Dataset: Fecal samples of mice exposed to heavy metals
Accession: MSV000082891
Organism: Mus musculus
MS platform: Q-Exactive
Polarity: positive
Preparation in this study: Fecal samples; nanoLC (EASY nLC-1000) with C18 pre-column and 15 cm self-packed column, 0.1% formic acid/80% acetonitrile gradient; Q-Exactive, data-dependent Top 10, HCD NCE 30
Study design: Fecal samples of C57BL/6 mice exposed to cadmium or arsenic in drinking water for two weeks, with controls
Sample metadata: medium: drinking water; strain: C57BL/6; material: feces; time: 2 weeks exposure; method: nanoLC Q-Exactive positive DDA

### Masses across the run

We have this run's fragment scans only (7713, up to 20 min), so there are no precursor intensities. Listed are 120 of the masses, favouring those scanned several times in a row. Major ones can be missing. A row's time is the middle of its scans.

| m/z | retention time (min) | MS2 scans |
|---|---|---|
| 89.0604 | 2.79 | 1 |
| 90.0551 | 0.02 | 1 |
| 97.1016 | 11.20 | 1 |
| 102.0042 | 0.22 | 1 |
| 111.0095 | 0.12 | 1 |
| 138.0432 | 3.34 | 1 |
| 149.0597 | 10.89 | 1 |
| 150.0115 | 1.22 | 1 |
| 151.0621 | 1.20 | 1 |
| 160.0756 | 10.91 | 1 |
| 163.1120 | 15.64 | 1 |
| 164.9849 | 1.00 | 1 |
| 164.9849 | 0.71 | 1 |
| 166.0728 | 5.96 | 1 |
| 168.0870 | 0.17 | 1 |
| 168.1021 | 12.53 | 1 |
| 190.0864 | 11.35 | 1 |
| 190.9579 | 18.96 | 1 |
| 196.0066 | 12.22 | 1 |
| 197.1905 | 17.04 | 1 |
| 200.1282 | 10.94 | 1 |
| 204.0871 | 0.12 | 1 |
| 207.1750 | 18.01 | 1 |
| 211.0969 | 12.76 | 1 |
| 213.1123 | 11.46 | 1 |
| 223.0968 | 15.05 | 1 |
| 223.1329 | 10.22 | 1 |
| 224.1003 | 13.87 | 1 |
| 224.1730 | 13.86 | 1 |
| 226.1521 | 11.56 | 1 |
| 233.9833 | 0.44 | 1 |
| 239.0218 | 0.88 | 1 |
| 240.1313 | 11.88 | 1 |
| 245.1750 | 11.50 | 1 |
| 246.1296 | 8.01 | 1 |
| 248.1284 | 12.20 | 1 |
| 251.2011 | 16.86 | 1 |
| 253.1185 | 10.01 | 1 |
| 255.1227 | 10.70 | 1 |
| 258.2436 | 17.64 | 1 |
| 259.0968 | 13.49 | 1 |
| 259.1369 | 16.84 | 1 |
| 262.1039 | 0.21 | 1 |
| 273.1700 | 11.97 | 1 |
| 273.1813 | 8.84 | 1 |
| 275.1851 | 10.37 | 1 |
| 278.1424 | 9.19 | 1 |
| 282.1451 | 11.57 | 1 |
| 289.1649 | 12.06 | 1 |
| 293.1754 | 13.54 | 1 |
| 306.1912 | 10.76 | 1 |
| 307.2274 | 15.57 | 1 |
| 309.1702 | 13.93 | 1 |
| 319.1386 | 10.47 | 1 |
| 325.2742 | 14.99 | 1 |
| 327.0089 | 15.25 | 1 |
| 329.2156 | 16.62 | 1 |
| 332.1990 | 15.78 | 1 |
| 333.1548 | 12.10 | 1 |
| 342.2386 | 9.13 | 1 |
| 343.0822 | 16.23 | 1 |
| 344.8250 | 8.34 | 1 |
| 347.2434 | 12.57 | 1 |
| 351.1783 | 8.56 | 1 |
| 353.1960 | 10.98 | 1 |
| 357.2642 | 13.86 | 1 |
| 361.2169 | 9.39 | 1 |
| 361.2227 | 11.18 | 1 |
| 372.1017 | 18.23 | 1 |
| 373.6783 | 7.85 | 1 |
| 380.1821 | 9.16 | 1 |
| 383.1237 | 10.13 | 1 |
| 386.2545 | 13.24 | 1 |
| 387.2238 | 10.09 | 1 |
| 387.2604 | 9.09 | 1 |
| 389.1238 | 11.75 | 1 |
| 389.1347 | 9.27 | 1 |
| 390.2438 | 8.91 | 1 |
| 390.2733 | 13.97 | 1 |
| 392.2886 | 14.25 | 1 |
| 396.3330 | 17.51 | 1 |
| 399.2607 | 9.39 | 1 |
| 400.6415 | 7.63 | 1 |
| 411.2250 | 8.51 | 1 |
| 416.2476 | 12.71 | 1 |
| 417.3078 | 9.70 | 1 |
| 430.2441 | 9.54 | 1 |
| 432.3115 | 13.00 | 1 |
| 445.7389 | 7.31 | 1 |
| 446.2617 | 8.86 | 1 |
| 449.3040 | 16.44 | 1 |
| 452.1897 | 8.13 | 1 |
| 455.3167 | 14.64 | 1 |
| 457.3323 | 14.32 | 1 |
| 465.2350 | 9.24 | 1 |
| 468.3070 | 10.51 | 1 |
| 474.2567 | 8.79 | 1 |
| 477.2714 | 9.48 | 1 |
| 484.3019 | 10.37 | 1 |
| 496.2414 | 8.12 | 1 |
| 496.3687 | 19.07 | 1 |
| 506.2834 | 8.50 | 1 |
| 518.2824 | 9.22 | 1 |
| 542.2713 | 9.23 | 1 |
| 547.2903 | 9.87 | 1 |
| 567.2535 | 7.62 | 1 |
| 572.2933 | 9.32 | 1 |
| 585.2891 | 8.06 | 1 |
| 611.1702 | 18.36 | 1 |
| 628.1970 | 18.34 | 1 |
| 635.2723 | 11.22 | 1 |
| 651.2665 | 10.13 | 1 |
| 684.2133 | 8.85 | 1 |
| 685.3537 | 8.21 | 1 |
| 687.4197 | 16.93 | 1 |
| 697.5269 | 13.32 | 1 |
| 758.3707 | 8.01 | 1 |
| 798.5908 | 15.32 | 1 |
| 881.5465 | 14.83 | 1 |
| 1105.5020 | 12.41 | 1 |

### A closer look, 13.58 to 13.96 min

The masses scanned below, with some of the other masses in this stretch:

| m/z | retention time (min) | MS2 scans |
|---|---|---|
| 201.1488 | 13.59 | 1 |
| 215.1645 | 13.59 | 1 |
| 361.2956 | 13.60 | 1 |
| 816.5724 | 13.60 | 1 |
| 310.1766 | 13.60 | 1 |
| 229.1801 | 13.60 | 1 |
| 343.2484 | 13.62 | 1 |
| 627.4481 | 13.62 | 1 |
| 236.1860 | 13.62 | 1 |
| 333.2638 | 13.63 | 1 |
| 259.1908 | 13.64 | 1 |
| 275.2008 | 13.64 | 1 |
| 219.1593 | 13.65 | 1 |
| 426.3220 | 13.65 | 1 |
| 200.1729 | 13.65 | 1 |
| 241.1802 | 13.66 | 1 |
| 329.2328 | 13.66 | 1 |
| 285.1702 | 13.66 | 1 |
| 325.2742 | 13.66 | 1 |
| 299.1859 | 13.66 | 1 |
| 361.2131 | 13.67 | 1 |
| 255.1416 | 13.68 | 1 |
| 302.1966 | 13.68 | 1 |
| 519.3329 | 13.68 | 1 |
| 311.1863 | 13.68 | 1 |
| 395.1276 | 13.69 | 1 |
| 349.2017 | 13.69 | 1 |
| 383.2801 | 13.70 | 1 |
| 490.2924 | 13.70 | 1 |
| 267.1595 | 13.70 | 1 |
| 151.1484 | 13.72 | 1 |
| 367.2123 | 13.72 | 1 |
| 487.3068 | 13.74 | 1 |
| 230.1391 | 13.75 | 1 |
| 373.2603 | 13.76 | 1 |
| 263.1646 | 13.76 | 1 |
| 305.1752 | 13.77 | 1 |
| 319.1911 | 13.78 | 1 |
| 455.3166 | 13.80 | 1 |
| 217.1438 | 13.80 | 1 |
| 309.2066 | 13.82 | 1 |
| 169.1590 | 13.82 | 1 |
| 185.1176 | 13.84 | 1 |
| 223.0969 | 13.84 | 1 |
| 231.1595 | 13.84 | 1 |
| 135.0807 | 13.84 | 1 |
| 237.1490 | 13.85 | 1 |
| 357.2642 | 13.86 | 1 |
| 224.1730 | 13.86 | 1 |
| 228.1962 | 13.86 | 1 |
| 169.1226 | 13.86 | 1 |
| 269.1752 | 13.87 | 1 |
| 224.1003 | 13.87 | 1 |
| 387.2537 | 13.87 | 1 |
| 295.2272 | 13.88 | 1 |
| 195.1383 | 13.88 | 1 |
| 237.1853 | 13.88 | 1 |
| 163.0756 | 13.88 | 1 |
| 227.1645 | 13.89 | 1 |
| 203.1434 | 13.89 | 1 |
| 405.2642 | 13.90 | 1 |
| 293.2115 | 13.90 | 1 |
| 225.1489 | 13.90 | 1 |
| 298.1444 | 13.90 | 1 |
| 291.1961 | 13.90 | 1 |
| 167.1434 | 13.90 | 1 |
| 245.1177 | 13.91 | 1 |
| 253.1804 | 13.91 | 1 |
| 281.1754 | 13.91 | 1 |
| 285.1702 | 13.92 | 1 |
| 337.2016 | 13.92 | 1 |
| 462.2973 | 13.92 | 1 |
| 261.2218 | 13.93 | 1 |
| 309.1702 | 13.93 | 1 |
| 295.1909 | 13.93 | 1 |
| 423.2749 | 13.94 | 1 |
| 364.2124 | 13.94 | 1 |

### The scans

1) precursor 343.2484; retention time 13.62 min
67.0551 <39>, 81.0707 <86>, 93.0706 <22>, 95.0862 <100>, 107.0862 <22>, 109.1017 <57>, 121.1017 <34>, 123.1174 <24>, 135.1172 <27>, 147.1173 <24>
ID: Likely formula C19H34O5 ([M+H]+, ion C19H35O5+).
Peak assignments: 147.1173 C11H15+; 135.1172 C10H15+; 123.1174 C9H15+; 121.1017 C9H13+; 109.1017 C8H13+; 107.0862 C8H11+; 95.0862 C7H11+; 93.0706 C7H9+; 81.0707 C6H9+; 67.0551 C5H7+

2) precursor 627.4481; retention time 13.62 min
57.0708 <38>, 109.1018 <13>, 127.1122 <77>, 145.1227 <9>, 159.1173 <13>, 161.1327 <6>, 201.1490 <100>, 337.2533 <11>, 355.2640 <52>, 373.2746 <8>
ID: By mass alone: 161.1327 C12H17+, 159.1173 C12H15+, 109.1018 C8H13+, 57.0708 C4H9+. No confident formula. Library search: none.

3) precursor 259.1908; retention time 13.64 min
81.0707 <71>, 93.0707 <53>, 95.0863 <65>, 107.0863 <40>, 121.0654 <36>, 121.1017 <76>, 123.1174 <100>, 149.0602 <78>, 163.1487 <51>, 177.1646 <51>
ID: Likely formula C14H26O4 ([M+H]+, ion C14H27O4+).
Peak assignments: 177.1646 C13H21+; 163.1487 C12H19+; 123.1174 C9H15+; 121.1017 C9H13+; 121.0654 C8H9O+; 107.0863 C8H11+; 95.0863 C7H11+; 93.0707 C7H9+; 81.0707 C6H9+

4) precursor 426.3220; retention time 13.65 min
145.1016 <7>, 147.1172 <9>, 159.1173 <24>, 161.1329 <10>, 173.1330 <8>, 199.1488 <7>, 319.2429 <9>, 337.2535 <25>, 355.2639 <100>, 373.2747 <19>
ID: Likely Muricholic acid, CC(CCC(=O)O)C1CCC2C3C(O)C(O)C4CC(O)CCC4(C)C3CCC12C (C24H40O5, [M+NH4]+). Class: Steroids and steroid derivatives.
Candidates for C24H40O5 [M+NH4]+, with the chance of each: 0.73 Muricholic acid, CC(CCC(=O)O)C1CCC2C3C(O)C(O)C4CC(O)CCC4(C)C3CCC12C; 0.05 CC(CCC(=O)O)C1CCC2C3C(O)CC4CC(O)CCC4(C)C3C(O)CC12C; 0.22 none of these
Peak assignments: 373.2747 C24H37O3+ (2 H2O + NH3 lost); 355.2639 C24H35O2+; 337.2535 C24H33O+; 199.1488 C15H19+; 173.1330 C13H17+; 161.1329 C12H17+; 159.1173 C12H15+; 147.1172 C11H15+; 145.1016 C11H13+

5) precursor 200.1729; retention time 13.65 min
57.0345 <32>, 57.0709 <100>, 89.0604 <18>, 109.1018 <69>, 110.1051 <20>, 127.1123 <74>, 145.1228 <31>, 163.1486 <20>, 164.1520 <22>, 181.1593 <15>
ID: Composition C12H23O2+; not identified further. What was isolated is the M+1 isotope of that ion.

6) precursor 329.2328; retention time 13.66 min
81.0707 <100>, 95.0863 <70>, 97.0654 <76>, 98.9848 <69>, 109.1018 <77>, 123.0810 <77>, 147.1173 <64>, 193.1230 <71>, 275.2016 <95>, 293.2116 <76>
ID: Neutral losses: 2 H2O to 293.2116, 3 H2O to 275.2016. By mass alone: 123.0810 C8H11O+, 109.1018 C8H13+, 97.0654 C6H9O+, 95.0863 C7H11+, 81.0707 C6H9+. No confident formula. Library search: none.

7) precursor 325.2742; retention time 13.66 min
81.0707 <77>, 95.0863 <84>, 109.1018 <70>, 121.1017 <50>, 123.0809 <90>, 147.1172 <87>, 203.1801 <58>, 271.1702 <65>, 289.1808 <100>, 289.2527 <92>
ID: Best ion formula, uncertain: C20H37O3+.
Peak assignments: 289.2527 C20H33O+ (2 H2O lost); 147.1172 C11H15+; 123.0809 C8H11O+; 121.1017 C9H13+; 109.1018 C8H13+; 95.0863 C7H11+; 81.0707 C6H9+

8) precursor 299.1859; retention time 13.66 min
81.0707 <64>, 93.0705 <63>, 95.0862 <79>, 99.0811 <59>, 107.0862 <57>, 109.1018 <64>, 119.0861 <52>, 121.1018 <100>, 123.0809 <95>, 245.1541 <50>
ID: Likely formula C16H26O5 ([M+H]+, ion C16H27O5+). A better scan would help confirm this.
Candidates for C16H26O5 [M+H]+, with the chance of each: 0.08 CC1CCC2(C)C(C)C(O)OC3OC4(C)CCC1C32OO4; 0.03 CC1CCC2C(C)C(O)OC3OC4(C)CCC1C32COO4; 0.03 CC1CCC2C(C)C(CO)OC3OC4(C)CCC1C32OO4; 0.86 none of these
Peak assignments: 245.1541 C16H21O2+ (3 H2O lost); 123.0809 C8H11O+; 121.1018 C9H13+; 119.0861 C9H11+; 109.1018 C8H13+; 107.0862 C8H11+; 99.0811 C6H11O+; 95.0862 C7H11+; 93.0705 C7H9+; 81.0707 C6H9+

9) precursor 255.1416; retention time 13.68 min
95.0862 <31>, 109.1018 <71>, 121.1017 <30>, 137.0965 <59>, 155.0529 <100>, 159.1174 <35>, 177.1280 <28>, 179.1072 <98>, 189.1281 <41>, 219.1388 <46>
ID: Composition C14H23O2S+; not identified further.
Peak assignments: 219.1388 C14H19O2+; 189.1281 C13H17O+; 179.1072 C11H15O2+ (C3H8S lost); 177.1280 C12H17O+ (C2H6OS lost); 159.1174 C12H15+; 155.0529 C8H11OS+; 137.0965 C9H13O+; 121.1017 C9H13+; 109.1018 C8H13+; 95.0862 C7H11+

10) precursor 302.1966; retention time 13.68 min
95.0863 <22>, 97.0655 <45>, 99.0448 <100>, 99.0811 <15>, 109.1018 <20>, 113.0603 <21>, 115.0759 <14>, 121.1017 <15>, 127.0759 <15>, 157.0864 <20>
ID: Likely formula C15H24O5 ([M+NH4]+, ion C15H28NO5+).
Peak assignments: 157.0864 C8H13O3+; 127.0759 C7H11O2+; 121.1017 C9H13+; 115.0759 C6H11O2+; 113.0603 C6H9O2+; 109.1018 C8H13+; 99.0811 C6H11O+; 99.0448 C5H7O2+; 97.0655 C6H9O+; 95.0863 C7H11+

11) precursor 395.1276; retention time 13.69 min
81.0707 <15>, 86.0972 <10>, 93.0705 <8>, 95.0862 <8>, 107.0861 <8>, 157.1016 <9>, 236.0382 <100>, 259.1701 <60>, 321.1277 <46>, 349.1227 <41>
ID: Likely formula C18H22N2O6S ([M+H]+, ion C18H23N2O6S+). A better scan would help confirm this.
Peak assignments: 349.1227 C17H21N2O4S+ (CH2O2 lost); 321.1277 C16H21N2O3S+ (C2H2O3 lost); 259.1701 C17H23O2+; 236.0382 C11H10NO3S+; 157.1016 C12H13+; 107.0861 C8H11+; 95.0862 C7H11+; 93.0705 C7H9+; 86.0972 C5H12N+; 81.0707 C6H9+

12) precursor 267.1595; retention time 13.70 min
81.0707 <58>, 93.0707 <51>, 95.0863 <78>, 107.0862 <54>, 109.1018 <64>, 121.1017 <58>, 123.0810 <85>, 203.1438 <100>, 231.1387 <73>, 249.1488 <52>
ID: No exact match. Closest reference: artemisinin, CC1CCC2C(C)C(=O)OC3OC4(C)CCC1C32OO4 ([M+H-H2O]+ 265.1434), shifted by +2.0157 (+H2). Ion formula C15H23O4+. The formula is firmer than the structure.
Peak assignments: 249.1488 C15H21O3+ (H2O lost); 231.1387 C15H19O2+ (2 H2O lost); 203.1438 C14H19O+ (CH2O2 + H2O lost); 123.0810 C8H11O+; 121.1017 C9H13+; 109.1018 C8H13+; 107.0862 C8H11+; 95.0863 C7H11+; 93.0707 C7H9+; 81.0707 C6H9+

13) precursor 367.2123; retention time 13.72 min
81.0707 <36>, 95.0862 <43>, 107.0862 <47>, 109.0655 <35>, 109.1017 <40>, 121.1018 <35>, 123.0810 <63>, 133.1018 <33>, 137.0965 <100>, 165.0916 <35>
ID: Best ion formula, uncertain: C20H31O6+.
Peak assignments: 165.0916 C10H13O2+; 137.0965 C9H13O+; 133.1018 C10H13+; 123.0810 C8H11O+; 121.1018 C9H13+; 109.1017 C8H13+; 109.0655 C7H9O+; 107.0862 C8H11+; 95.0862 C7H11+; 81.0707 C6H9+

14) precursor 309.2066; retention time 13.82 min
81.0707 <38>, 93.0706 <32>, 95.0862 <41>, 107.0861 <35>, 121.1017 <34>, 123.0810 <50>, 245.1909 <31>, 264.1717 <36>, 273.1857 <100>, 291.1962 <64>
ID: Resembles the [M+H-2H2O]+ spectrum of FA 18:2;O3 (m/z 293.2111); the precursor differs by +O. Ion formula C18H29O4+. Probably an extra oxygen (hydroxylated or oxidized form); the site is not known. The scaffold is a hypothesis.
Peak assignments: 291.1962 C18H27O3+ (H2O lost); 273.1857 C18H25O2+ (2 H2O lost); 245.1909 C17H25O+ (CH2O2 + H2O lost); 123.0810 C8H11O+; 121.1017 C9H13+; 107.0861 C8H11+; 95.0862 C7H11+; 93.0706 C7H9+; 81.0707 C6H9+

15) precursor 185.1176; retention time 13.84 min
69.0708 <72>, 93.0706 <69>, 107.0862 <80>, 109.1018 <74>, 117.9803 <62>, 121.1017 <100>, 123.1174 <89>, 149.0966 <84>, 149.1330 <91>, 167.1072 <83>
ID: Likely formula C10H16O3 ([M+H]+, ion C10H17O3+).
Peak assignments: 167.1072 C10H15O2+ (H2O lost); 149.0966 C10H13O+ (2 H2O lost); 123.1174 C9H15+ (CH2O3 lost); 121.1017 C9H13+ (CH2O2 + H2O lost); 109.1018 C8H13+ (C2H4O3 lost); 107.0862 C8H11+ (C2H6O3 lost); 93.0706 C7H9+ (C3H8O3 lost); 69.0708 C5H9+

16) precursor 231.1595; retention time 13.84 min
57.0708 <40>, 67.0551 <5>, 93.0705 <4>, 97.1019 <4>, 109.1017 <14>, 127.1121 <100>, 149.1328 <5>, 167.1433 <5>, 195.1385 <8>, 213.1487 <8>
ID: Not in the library, but it fragments like MG 8:0 offset by +12.0000 = +C. Likely C12H22O4, observed as [M+H]+. The scaffold is a hypothesis.
Peak assignments: 213.1487 C12H21O3+ (H2O lost); 127.1121 C8H15O+; 109.1017 C8H13+; 67.0551 C5H7+; 57.0708 C4H9+

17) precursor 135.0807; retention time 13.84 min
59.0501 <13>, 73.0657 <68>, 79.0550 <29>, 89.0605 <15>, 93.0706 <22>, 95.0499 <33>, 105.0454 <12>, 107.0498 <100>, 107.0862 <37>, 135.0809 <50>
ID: Composition C9H11O+; not identified further.
Peak assignments: 135.0809 C9H11O+ precursor; 107.0862 C8H11+ (CO lost); 107.0498 C7H7O+ (C2H4 lost); 95.0499 C6H7O+ (C3H4 lost); 93.0706 C7H9+ (C2H2O lost); 79.0550 C6H7+ (C3H4O lost); 59.0501 C3H7O+ (C6H4 lost)

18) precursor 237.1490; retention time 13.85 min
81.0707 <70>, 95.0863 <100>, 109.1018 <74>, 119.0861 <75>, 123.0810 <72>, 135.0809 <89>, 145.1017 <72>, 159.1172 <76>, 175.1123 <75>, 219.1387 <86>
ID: Level 3: related to the [M+H]+ ion of parthenolide, C=C1C(=O)OC2C1CCC(C)=CCCC1(C)OC21, with -C (-12.0000 Da). Likely C14H20O3, observed as [M+H]+. The scaffold is a hypothesis.
Peak assignments: 219.1387 C14H19O2+ (H2O lost); 175.1123 C12H15O+ (C2H6O2 lost); 159.1172 C12H15+ (C2H6O3 lost); 145.1017 C11H13+ (C3H8O3 lost); 135.0809 C9H11O+; 123.0810 C8H11O+; 119.0861 C9H11+; 109.1018 C8H13+; 95.0863 C7H11+; 81.0707 C6H9+

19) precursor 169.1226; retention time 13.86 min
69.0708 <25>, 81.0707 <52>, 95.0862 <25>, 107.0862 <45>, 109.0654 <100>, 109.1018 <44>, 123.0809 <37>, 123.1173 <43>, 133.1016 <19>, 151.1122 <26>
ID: Composition C10H17O2+; not identified further.
Peak assignments: 151.1122 C10H15O+ (H2O lost); 133.1016 C10H13+ (2 H2O lost); 123.1173 C9H15+ (CH2O2 lost); 123.0809 C8H11O+ (C2H6O lost); 109.1018 C8H13+ (C2H4O2 lost); 109.0654 C7H9O+ (C3H8O lost); 107.0862 C8H11+ (C2H6O2 lost); 95.0862 C7H11+ (C3H6O2 lost); 81.0707 C6H9+ (C4H8O2 lost); 69.0708 C5H9+

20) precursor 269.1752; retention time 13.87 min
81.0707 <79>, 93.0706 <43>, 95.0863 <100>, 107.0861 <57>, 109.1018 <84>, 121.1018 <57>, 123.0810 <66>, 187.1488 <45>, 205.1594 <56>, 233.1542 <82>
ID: Level 3: related to the [M+H]+ ion of Acaranoic acid, CCCCCCCCCCC1CC(C(=O)O)C(C)C(=O)O1, with -C2H6 (-30.0470 Da). Likely C15H24O4, observed as [M+H]+. The formula is firmer than the structure.
Peak assignments: 233.1542 C15H21O2+ (2 H2O lost); 205.1594 C14H21O+ (CH2O2 + H2O lost); 187.1488 C14H19+; 123.0810 C8H11O+; 121.1018 C9H13+; 109.1018 C8H13+; 107.0861 C8H11+; 95.0863 C7H11+; 93.0706 C7H9+; 81.0707 C6H9+

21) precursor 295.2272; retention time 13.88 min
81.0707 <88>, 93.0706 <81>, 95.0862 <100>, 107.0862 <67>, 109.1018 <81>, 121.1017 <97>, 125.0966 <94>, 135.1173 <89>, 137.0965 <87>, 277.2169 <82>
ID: Composition C18H31O3+; not identified further.
Peak assignments: 277.2169 C18H29O2+ (H2O lost); 137.0965 C9H13O+; 135.1173 C10H15+; 125.0966 C8H13O+; 121.1017 C9H13+; 109.1018 C8H13+; 107.0862 C8H11+; 95.0862 C7H11+; 93.0706 C7H9+; 81.0707 C6H9+

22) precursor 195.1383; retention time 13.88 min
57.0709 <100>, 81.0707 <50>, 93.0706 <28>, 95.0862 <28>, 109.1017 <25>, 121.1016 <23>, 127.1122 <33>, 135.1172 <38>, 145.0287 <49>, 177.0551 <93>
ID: Composition C12H19O2+; not identified further. May be an in-source fragment.
Peak assignments: 135.1172 C10H15+ (C2H4O2 lost); 127.1122 C8H15O+ (C4H4O lost); 121.1016 C9H13+ (C3H6O2 lost); 109.1017 C8H13+ (C4H6O2 lost); 95.0862 C7H11+; 93.0706 C7H9+; 81.0707 C6H9+; 57.0709 C4H9+

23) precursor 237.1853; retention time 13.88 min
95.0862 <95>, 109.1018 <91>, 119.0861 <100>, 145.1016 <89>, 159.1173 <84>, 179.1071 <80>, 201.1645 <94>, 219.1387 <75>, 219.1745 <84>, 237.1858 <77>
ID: Composition C15H25O2+; not identified further.
Peak assignments: 237.1858 C15H25O2+ precursor; 219.1745 C15H23O+ (H2O lost); 201.1645 C15H21+ (2 H2O lost); 179.1071 C11H15O2+ (C4H10 lost); 159.1173 C12H15+; 119.0861 C9H11+; 109.1018 C8H13+; 95.0862 C7H11+

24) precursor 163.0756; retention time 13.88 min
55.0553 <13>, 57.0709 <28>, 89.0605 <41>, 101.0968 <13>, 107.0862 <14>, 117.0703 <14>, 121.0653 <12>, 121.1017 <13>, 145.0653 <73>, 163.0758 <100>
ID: Composition C10H11O2+; not identified further.
Peak assignments: 163.0758 C10H11O2+ precursor; 145.0653 C10H9O+ (H2O lost); 121.0653 C8H9O+ (C2H2O lost); 117.0703 C9H9+ (CH2O2 lost); 107.0862 C8H11+ (C2O2 lost); 55.0553 C4H7+

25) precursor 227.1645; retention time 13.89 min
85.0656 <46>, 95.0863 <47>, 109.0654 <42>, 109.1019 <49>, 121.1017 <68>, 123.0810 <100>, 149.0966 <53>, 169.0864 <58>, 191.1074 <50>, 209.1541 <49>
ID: Likely formula C13H22O3 ([M+H]+, ion C13H23O3+).
Peak assignments: 209.1541 C13H21O2+ (H2O lost); 169.0864 C9H13O3+ (C4H10 lost); 149.0966 C10H13O+; 123.0810 C8H11O+; 121.1017 C9H13+; 109.1019 C8H13+; 109.0654 C7H9O+; 95.0863 C7H11+; 85.0656 C5H9O+

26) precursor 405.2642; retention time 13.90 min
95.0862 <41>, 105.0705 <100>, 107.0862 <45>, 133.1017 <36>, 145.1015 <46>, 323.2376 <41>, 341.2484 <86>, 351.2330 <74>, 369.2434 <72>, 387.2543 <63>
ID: Composition C24H37O5+; not identified further. Class: Steroids and steroid derivatives.
Peak assignments: 387.2543 C24H35O4+ (H2O lost); 369.2434 C24H33O3+ (2 H2O lost); 351.2330 C24H31O2+ (3 H2O lost); 341.2484 C23H33O2+ (CH2O2 + H2O lost); 323.2376 C23H31O+; 145.1015 C11H13+; 133.1017 C10H13+; 107.0862 C8H11+; 105.0705 C8H9+; 95.0862 C7H11+

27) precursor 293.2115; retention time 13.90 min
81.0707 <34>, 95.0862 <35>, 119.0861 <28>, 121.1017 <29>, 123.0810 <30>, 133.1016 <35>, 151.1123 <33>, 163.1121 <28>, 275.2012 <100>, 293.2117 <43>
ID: Likely formula C18H28O3 ([M+H]+, ion C18H29O3+).
Peak assignments: 293.2117 C18H29O3+ precursor; 275.2012 C18H27O2+ (H2O lost); 163.1121 C11H15O+; 151.1123 C10H15O+; 133.1016 C10H13+; 123.0810 C8H11O+; 121.1017 C9H13+; 119.0861 C9H11+; 95.0862 C7H11+; 81.0707 C6H9+

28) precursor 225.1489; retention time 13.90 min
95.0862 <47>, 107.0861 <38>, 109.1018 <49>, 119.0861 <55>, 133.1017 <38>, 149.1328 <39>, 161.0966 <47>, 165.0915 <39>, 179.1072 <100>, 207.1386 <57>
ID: Composition C13H21O3+; not identified further.
Peak assignments: 207.1386 C13H19O2+ (H2O lost); 179.1072 C11H15O2+ (C2H6O lost); 165.0915 C10H13O2+ (C3H8O lost); 161.0966 C11H13O+; 149.1328 C11H17+ (C2H4O3 lost); 133.1017 C10H13+ (C3H8O3 lost); 119.0861 C9H11+; 109.1018 C8H13+; 107.0861 C8H11+; 95.0862 C7H11+

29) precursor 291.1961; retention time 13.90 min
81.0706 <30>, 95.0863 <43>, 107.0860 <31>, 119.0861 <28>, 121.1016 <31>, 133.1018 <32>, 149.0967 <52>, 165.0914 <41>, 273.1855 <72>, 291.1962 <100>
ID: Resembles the [M+H-2H2O]+ spectrum of FA 18:2;O3 (m/z 293.2111); the precursor differs by -H2. Ion formula C18H27O3+. Treat the relationship as a lead only.
Peak assignments: 291.1962 C18H27O3+ precursor; 273.1855 C18H25O2+ (H2O lost); 149.0967 C10H13O+; 133.1018 C10H13+; 121.1016 C9H13+; 119.0861 C9H11+; 107.0860 C8H11+; 95.0863 C7H11+; 81.0706 C6H9+

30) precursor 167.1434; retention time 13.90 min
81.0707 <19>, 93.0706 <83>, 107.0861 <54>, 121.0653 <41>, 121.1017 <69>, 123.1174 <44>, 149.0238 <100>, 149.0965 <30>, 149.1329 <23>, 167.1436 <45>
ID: Composition C11H19O+; not identified further.
Peak assignments: 167.1436 C11H19O+ precursor; 149.1329 C11H17+ (H2O lost); 123.1174 C9H15+ (C2H4O lost); 121.1017 C9H13+ (C2H6O lost); 107.0861 C8H11+ (C3H8O lost); 93.0706 C7H9+ (C4H10O lost); 81.0707 C6H9+ (C5H10O lost)

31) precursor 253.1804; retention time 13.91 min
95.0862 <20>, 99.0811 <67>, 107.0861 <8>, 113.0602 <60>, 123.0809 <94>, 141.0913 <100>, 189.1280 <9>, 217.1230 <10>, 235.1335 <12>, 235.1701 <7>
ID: Composition C15H25O3+; not identified further.
Peak assignments: 235.1701 C15H23O2+ (H2O lost); 189.1280 C13H17O+; 141.0913 C8H13O2+; 123.0809 C8H11O+; 113.0602 C6H9O2+; 107.0861 C8H11+; 99.0811 C6H11O+; 95.0862 C7H11+

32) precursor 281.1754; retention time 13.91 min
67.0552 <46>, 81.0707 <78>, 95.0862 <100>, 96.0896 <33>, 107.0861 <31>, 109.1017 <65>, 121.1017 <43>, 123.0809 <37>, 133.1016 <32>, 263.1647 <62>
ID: Composition C16H25O4+; not identified further.
Peak assignments: 263.1647 C16H23O3+ (H2O lost); 133.1016 C10H13+; 123.0809 C8H11O+; 121.1017 C9H13+; 109.1017 C8H13+; 107.0861 C8H11+; 95.0862 C7H11+; 81.0707 C6H9+; 67.0552 C5H7+

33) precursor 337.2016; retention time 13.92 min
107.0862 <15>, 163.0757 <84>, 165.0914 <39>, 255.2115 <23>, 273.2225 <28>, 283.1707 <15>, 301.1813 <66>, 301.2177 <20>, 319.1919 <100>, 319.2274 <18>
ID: Composition C19H29O5+; not identified further.
Peak assignments: 319.1919 C19H27O4+ (H2O lost); 301.1813 C19H25O3+ (2 H2O lost); 283.1707 C19H23O2+ (3 H2O lost); 165.0914 C10H13O2+; 163.0757 C10H11O2+; 107.0862 C8H11+

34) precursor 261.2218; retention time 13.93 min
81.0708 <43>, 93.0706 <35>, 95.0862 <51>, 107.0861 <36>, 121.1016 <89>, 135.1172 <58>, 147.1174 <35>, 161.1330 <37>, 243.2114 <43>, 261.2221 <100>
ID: Composition C18H29O+; not identified further.
Peak assignments: 261.2221 C18H29O+ precursor; 243.2114 C18H27+ (H2O lost); 161.1330 C12H17+; 147.1174 C11H15+; 135.1172 C10H15+; 121.1016 C9H13+; 107.0861 C8H11+; 95.0862 C7H11+; 93.0706 C7H9+; 81.0708 C6H9+

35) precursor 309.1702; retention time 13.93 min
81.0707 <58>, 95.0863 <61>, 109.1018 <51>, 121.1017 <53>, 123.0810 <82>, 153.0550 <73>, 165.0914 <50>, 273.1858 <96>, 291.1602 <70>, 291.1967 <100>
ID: Best ion formula, uncertain: C17H25O5+.
Peak assignments: 291.1602 C17H23O4+ (H2O lost); 165.0914 C10H13O2+; 153.0550 C8H9O3+; 123.0810 C8H11O+; 121.1017 C9H13+; 109.1018 C8H13+; 95.0863 C7H11+; 81.0707 C6H9+

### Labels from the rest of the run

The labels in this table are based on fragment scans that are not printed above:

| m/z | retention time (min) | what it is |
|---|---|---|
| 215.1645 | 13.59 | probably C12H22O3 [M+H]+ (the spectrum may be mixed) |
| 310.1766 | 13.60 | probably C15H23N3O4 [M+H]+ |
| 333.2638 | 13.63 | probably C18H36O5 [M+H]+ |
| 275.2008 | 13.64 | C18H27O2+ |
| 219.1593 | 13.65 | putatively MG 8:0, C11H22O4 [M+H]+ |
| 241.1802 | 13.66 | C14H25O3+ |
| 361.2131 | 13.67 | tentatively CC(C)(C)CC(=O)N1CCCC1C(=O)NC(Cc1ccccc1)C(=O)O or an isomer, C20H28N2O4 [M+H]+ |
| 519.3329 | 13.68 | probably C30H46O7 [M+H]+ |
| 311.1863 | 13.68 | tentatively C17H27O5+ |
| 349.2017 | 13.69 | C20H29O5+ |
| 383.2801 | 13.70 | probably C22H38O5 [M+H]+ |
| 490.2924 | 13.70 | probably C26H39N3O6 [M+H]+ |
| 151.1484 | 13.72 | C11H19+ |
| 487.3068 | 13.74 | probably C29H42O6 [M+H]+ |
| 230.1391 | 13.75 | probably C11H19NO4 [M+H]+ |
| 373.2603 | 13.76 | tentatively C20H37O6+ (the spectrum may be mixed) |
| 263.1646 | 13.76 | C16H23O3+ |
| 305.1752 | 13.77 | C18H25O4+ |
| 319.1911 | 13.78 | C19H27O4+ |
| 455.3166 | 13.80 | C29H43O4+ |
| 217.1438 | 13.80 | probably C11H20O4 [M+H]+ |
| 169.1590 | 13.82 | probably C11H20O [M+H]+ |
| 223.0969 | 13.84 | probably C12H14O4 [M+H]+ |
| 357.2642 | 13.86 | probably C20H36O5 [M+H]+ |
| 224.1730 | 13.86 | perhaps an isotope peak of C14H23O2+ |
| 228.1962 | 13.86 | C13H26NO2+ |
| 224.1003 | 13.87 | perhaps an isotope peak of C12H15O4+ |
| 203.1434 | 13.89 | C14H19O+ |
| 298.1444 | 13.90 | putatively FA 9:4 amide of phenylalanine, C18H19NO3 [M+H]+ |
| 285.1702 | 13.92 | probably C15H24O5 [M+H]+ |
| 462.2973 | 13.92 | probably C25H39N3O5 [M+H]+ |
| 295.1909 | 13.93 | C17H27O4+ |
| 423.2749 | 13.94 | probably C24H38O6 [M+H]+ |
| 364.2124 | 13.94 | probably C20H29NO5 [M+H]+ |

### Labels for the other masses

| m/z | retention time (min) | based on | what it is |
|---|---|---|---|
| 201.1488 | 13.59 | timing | probably [M+H-H2O]+ of the molecule that gives 219.1593 (putatively MG 8:0) |
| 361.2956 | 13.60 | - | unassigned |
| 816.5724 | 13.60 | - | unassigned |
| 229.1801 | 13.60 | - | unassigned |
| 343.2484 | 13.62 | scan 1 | probably C19H34O5 [M+H]+ |
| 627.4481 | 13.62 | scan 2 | unassigned |
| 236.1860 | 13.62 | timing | probably [M+NH4]+ of the molecule that gives 219.1593 (putatively MG 8:0) |
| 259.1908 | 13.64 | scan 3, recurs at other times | probably C14H26O4 [M+H]+ (perhaps background, or a peak's tail) |
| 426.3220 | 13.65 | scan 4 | likely Muricholic acid, C24H40O5 [M+NH4]+ |
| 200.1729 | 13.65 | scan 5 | perhaps an isotope peak of C12H23O2+ |
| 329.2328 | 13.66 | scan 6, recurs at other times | unassigned (perhaps background, or a peak's tail) |
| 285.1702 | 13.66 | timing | probably [M+H]+ of the molecule that gives 302.1966 (C15H24O5) |
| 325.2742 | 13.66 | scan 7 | tentatively C20H37O3+ |
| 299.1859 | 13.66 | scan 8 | probably C16H26O5 [M+H]+ |
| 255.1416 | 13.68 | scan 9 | C14H23O2S+ |
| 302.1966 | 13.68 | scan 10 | probably C15H24O5 [M+NH4]+ |
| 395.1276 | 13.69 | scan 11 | probably C18H22N2O6S [M+H]+ |
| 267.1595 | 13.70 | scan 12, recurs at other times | C15H23O4+ (perhaps background, or a peak's tail) |
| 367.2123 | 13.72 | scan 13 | tentatively C20H31O6+ |
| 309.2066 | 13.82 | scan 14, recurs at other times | C18H29O4+ (perhaps background, or a peak's tail) |
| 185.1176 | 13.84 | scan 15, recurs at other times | probably C10H16O3 [M+H]+ (perhaps background, or a peak's tail) |
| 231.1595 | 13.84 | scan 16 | probably C12H22O4 [M+H]+ |
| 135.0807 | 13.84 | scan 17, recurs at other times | C9H11O+ (perhaps background, or a peak's tail) |
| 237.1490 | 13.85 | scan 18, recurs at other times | probably C14H20O3 [M+H]+ (perhaps background, or a peak's tail) |
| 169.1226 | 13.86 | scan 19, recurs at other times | C10H17O2+ (perhaps background, or a peak's tail) |
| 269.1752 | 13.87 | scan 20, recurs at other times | probably C15H24O4 [M+H]+ (perhaps background, or a peak's tail) |
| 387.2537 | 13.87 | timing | probably [M+H-2H2O]+ of the molecule that gives 423.2749 (C24H38O6) |
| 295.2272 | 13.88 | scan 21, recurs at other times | C18H31O3+ (perhaps background, or a peak's tail) |
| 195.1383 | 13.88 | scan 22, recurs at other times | C12H19O2+ (perhaps background, or a peak's tail) |
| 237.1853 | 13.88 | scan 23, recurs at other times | C15H25O2+ (perhaps background, or a peak's tail) |
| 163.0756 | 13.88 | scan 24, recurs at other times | C10H11O2+ (perhaps background, or a peak's tail) |
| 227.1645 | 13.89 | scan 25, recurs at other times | probably C13H22O3 [M+H]+ (perhaps background, or a peak's tail) |
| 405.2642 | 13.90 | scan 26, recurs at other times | C24H37O5+ (perhaps background, or a peak's tail) |
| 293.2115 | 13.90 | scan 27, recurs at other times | probably C18H28O3 [M+H]+ (perhaps background, or a peak's tail) |
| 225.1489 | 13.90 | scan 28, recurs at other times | C13H21O3+ (perhaps background, or a peak's tail) |
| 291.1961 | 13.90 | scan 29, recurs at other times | C18H27O3+ (perhaps background, or a peak's tail) |
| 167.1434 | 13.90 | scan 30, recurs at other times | C11H19O+ (perhaps background, or a peak's tail) |
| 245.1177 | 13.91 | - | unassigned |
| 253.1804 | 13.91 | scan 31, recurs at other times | C15H25O3+ (perhaps background, or a peak's tail) |
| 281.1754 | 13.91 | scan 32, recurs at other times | C16H25O4+ (perhaps background, or a peak's tail) |
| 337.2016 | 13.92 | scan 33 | C19H29O5+ |
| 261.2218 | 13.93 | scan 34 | C18H29O+ |
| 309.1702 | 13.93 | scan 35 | tentatively C17H25O5+ |

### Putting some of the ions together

- At 13.65 min, 3 masses probably come from one molecule, putatively MG 8:0 (C11H22O4): 219.1593 [M+H]+, 236.1860 [M+NH4]+ and 201.1488 [M+H-H2O]+.
- At 13.68 min, 2 masses probably come from one molecule, C15H24O5: 302.1966 [M+NH4]+ and 285.1702 [M+H]+.
- At 13.94 min, 2 masses probably come from one molecule, C24H38O6: 423.2749 [M+H]+ and 387.2537 [M+H-2H2O]+.